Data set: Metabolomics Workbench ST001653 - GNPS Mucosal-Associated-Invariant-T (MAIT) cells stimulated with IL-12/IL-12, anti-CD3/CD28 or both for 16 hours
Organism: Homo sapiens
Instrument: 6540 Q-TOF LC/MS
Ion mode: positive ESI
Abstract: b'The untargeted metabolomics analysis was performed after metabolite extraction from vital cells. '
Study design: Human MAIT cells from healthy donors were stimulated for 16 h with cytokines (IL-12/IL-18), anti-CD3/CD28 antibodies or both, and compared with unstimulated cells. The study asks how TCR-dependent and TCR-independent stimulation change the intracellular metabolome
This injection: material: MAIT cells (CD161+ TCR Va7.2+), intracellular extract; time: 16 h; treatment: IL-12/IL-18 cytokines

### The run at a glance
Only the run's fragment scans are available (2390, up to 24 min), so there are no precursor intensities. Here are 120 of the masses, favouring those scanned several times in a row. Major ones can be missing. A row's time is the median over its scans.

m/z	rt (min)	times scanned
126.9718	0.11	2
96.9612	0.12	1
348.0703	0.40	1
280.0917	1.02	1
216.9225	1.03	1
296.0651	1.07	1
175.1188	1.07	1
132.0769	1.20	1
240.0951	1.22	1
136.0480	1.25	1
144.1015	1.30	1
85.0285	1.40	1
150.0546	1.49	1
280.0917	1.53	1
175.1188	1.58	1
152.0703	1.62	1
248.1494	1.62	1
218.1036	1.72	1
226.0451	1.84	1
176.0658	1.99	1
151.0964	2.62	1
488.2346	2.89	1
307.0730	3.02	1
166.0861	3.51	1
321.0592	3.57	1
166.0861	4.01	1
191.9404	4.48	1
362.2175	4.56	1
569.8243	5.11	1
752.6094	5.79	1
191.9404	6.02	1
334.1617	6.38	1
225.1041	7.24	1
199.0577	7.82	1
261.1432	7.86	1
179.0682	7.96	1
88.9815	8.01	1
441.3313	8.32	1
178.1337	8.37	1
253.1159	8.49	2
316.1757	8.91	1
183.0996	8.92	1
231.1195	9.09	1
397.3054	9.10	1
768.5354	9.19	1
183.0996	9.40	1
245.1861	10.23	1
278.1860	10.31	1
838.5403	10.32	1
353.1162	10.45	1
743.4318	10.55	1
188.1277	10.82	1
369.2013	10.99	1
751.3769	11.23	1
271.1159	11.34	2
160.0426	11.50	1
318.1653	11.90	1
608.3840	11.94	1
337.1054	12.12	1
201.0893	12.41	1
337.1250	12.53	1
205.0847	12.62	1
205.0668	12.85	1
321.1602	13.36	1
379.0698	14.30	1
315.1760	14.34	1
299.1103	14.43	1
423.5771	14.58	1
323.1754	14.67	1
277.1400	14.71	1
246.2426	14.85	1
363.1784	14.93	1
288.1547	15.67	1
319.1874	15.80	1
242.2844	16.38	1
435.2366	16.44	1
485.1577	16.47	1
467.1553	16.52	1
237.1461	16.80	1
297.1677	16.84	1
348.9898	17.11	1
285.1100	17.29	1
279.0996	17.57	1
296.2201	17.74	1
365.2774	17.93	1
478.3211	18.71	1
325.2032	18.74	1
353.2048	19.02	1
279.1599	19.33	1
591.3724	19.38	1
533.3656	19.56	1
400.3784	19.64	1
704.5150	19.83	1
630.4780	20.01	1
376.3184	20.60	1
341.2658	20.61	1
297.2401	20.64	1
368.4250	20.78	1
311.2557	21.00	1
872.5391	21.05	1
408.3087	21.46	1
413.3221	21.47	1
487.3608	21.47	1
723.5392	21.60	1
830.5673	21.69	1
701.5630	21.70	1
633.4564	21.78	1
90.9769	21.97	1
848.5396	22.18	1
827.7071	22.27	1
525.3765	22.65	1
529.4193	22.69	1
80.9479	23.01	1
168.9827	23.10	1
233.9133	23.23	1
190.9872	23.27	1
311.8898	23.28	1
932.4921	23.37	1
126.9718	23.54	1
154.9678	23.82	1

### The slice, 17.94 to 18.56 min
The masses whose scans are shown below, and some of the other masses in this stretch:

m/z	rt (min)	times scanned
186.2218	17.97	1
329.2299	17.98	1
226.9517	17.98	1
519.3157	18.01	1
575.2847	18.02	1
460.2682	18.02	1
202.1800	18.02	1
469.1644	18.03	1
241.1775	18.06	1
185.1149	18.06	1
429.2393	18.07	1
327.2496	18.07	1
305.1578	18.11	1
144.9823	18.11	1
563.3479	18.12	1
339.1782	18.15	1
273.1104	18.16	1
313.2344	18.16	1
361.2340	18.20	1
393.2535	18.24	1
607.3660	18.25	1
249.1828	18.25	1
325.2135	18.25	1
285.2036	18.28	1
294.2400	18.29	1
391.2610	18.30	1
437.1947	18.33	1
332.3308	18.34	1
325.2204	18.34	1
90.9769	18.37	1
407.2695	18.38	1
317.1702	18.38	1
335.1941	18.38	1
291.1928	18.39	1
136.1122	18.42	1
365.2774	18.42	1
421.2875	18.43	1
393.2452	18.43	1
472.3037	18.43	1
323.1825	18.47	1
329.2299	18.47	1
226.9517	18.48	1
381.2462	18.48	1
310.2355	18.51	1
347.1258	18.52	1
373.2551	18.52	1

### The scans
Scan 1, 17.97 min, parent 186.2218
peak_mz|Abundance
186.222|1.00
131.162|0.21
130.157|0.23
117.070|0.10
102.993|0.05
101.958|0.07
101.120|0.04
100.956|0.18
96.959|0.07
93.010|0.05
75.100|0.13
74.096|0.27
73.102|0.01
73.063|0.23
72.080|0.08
Composition C12H28N+; not identified further.

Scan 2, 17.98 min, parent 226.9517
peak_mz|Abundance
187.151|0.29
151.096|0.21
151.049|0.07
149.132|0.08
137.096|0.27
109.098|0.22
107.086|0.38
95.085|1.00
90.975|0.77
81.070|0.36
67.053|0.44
Not annotated.

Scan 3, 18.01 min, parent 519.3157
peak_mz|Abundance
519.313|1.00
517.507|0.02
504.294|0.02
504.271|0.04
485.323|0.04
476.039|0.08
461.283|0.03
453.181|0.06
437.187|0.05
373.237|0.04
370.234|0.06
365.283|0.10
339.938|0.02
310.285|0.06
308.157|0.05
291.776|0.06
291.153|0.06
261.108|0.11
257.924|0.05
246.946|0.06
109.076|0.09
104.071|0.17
Fragments with one fitting formula: 109.076 C6H9N2+, 104.071 C4H10NO2+.

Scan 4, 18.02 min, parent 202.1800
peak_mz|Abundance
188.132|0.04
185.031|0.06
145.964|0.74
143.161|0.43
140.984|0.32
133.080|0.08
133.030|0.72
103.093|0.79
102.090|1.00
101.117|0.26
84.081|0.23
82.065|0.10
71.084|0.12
Likely formula C11H23NO2 ([M+H]+, ion C11H24NO2+). Some main peaks are unassigned, so the spectrum may be mixed.

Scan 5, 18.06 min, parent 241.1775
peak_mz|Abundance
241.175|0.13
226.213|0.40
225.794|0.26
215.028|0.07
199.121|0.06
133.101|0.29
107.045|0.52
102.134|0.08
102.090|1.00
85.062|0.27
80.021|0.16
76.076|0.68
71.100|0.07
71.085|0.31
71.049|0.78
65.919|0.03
Fragments with one fitting formula: 76.076 C3H10NO+, 71.085 C5H11+.

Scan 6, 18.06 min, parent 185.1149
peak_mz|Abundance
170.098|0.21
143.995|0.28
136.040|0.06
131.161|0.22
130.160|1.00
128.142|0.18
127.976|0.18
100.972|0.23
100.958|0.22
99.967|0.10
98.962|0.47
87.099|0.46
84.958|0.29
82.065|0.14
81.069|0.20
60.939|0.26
Unknown.

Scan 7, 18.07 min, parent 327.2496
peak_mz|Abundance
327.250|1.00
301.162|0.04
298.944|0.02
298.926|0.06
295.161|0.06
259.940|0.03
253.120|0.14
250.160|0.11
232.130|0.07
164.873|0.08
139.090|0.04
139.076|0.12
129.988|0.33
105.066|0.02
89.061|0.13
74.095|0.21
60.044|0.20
Fragments with one fitting formula: 105.066 C3H9N2O2+, 60.044 C2H6NO+.

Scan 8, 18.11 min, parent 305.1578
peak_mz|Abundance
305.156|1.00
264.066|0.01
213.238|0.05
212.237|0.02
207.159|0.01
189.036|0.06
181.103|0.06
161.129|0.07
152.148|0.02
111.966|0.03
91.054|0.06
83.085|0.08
Fragments with one fitting formula: 91.054 C7H7+, 83.085 C6H11+.

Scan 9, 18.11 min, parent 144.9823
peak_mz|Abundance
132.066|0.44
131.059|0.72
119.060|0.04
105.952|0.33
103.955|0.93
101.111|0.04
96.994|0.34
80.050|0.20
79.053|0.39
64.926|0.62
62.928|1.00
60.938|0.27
Reads as inorganic or metal-containing ion.

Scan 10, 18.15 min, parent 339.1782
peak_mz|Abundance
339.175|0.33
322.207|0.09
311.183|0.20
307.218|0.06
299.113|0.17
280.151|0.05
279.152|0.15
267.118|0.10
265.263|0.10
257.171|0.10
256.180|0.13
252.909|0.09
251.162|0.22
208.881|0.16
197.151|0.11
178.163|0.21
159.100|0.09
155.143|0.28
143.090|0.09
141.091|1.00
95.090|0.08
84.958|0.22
Precursor loses CO to 311.183. Fragments with one fitting formula: 141.091 C8H13O2+.

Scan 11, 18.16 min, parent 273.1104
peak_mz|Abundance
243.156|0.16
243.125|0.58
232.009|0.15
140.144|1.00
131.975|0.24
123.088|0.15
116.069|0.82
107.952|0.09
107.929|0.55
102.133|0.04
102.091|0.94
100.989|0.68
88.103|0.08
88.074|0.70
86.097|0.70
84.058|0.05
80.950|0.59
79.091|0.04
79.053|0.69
Fragments with one fitting formula: 140.144 C9H18N+, 86.097 C5H12N+, 79.053 C6H7+. Formula candidates: C11H18ClN4O2+, score 0.08.

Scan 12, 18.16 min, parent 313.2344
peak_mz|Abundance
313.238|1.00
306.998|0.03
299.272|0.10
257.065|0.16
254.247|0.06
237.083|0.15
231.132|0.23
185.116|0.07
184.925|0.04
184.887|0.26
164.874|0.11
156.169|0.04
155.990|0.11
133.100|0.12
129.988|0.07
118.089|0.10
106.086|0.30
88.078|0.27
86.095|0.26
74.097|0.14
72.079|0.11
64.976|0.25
Fragments with one fitting formula: 106.086 C4H12NO2+, 74.097 C4H12N+.

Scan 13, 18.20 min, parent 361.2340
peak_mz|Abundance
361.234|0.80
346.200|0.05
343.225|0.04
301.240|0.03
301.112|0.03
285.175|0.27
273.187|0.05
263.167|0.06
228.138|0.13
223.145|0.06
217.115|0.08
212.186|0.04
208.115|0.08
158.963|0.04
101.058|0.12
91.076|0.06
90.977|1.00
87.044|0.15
Fragments with one fitting formula: 91.076 C4H11O2+, 87.044 C4H7O2+.

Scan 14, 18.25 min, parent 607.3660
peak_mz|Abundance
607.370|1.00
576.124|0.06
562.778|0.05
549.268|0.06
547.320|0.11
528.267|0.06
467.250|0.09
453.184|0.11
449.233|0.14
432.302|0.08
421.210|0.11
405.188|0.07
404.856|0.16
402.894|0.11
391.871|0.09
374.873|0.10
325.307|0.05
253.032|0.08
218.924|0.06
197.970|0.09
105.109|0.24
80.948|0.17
Composition C28H56NaO12+; not identified further. This ion alone may not settle the call.

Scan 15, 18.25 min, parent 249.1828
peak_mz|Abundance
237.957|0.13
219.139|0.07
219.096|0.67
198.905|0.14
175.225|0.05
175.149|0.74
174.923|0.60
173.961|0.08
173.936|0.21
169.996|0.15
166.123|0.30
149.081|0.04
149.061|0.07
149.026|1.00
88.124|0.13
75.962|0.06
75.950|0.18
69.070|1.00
Fragments with one fitting formula: 69.070 C5H9+.

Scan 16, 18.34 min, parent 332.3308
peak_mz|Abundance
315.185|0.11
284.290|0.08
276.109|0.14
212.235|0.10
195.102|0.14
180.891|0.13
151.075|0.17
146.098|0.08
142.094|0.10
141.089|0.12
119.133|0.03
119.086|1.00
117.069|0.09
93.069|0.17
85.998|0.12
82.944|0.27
Tentative composition C23H42N+. Some main peaks are unassigned, so the spectrum may be mixed.

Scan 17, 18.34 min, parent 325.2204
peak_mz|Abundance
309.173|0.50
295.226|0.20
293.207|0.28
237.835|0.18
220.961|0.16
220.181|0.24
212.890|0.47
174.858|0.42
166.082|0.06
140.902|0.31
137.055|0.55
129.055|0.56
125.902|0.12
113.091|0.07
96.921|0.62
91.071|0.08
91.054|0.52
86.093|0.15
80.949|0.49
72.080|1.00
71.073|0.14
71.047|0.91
Fragments with one fitting formula: 91.054 C7H7+.

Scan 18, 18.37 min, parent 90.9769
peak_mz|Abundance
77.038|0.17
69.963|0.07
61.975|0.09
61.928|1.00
Reads as salt cluster ion.

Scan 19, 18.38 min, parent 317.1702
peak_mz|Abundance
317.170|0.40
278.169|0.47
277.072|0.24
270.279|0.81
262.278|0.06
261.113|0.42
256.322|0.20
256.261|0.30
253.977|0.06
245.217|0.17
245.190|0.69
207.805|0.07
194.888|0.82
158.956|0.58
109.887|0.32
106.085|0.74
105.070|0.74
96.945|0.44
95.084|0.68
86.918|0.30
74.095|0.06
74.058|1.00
Fragments with one fitting formula: 106.085 C4H12NO2+, 105.070 C8H9+.

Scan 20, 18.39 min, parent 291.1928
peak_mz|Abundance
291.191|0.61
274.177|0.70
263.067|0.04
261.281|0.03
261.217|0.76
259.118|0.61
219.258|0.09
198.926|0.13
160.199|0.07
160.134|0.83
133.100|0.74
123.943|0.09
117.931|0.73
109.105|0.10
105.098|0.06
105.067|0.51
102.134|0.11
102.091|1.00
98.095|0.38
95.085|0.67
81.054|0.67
Fragments with one fitting formula: 160.134 C8H18NO2+, 95.085 C7H11+.

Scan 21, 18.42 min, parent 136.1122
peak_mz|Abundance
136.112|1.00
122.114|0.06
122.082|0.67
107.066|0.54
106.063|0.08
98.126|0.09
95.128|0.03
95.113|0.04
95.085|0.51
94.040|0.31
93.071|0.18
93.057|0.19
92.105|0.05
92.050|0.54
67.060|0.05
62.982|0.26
Composition C9H14N+; not identified further.

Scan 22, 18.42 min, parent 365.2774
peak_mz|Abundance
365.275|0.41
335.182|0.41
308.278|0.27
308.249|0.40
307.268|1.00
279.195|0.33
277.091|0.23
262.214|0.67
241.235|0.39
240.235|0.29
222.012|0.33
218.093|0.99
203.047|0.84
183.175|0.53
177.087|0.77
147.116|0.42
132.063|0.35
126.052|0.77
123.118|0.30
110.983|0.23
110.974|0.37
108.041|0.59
Tentative composition C19H38N2NaO3+. Some main peaks are unassigned, so the spectrum may be mixed.

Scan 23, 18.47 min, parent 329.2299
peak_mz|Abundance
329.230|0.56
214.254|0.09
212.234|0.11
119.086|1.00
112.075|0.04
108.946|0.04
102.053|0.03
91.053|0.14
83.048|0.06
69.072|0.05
Fragments with one fitting formula: 119.086 C9H11+, 91.053 C7H7+.

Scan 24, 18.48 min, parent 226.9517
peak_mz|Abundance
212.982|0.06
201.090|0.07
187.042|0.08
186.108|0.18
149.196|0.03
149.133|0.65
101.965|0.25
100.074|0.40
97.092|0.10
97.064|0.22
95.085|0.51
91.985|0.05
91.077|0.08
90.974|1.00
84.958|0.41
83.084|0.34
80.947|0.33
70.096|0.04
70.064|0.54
Reads as salt cluster ion. This scan alone may not settle the call.

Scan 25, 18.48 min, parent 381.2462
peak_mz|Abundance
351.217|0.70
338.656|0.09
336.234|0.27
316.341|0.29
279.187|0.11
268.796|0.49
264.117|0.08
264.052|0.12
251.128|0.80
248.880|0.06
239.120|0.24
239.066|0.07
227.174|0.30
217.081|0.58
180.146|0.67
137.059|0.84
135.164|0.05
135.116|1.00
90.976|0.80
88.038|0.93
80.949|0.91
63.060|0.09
Fragments with one fitting formula: 135.116 C10H15+, 88.038 C3H6NO2+.

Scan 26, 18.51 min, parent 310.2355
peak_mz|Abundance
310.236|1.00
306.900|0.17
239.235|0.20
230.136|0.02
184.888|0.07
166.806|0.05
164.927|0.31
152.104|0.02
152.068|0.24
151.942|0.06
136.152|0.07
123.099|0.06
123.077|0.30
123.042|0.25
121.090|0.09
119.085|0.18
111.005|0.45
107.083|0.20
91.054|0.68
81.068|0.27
Fragments with one fitting formula: 119.085 C9H11+, 91.054 C7H7+.

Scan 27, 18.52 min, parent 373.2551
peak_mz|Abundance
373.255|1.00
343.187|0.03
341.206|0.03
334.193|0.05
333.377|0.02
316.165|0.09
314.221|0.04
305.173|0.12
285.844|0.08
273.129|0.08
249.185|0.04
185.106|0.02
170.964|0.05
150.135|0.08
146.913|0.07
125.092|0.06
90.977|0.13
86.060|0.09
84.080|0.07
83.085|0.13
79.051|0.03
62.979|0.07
Fragments with one fitting formula: 86.060 C4H8NO+, 84.080 C5H10N+, 83.085 C6H11+.

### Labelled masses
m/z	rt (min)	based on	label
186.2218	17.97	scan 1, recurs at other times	probably C12H28N+ (perhaps background, or a peak's tail)
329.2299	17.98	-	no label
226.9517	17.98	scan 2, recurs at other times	no label (perhaps background, or a peak's tail)
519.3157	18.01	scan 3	no label
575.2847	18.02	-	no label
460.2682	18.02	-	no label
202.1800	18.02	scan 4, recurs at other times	probably C11H23NO2 [M+H]+ (the spectrum may be mixed) (perhaps background, or a peak's tail)
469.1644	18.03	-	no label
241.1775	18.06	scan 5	no label
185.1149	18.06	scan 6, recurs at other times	no label (perhaps background, or a peak's tail)
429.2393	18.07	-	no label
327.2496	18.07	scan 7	no label
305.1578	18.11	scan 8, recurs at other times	no label (perhaps background, or a peak's tail)
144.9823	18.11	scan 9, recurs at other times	probably an inorganic or metal-containing ion (perhaps background, or a peak's tail)
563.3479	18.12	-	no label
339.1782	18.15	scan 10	no label
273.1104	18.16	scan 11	no label
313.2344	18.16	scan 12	no label
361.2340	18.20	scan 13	no label
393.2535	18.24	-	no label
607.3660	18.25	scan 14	probably C28H56NaO12+
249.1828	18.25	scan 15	no label
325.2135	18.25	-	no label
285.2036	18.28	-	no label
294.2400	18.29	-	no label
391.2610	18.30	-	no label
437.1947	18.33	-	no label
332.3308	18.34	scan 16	tentatively C23H42N+ (the spectrum may be mixed)
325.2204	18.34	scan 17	no label
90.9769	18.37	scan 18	probably a salt cluster ion
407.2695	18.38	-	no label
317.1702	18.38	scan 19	no label
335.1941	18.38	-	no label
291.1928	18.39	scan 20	no label
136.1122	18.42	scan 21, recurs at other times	probably C9H14N+ (perhaps background, or a peak's tail)
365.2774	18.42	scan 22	tentatively C19H38N2NaO3+ (the spectrum may be mixed)
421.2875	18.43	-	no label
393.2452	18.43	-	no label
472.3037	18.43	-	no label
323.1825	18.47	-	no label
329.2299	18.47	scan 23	no label
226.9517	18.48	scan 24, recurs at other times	probably a salt cluster ion (perhaps background, or a peak's tail)
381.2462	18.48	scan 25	no label
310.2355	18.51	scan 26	no label
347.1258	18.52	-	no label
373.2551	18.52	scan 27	no label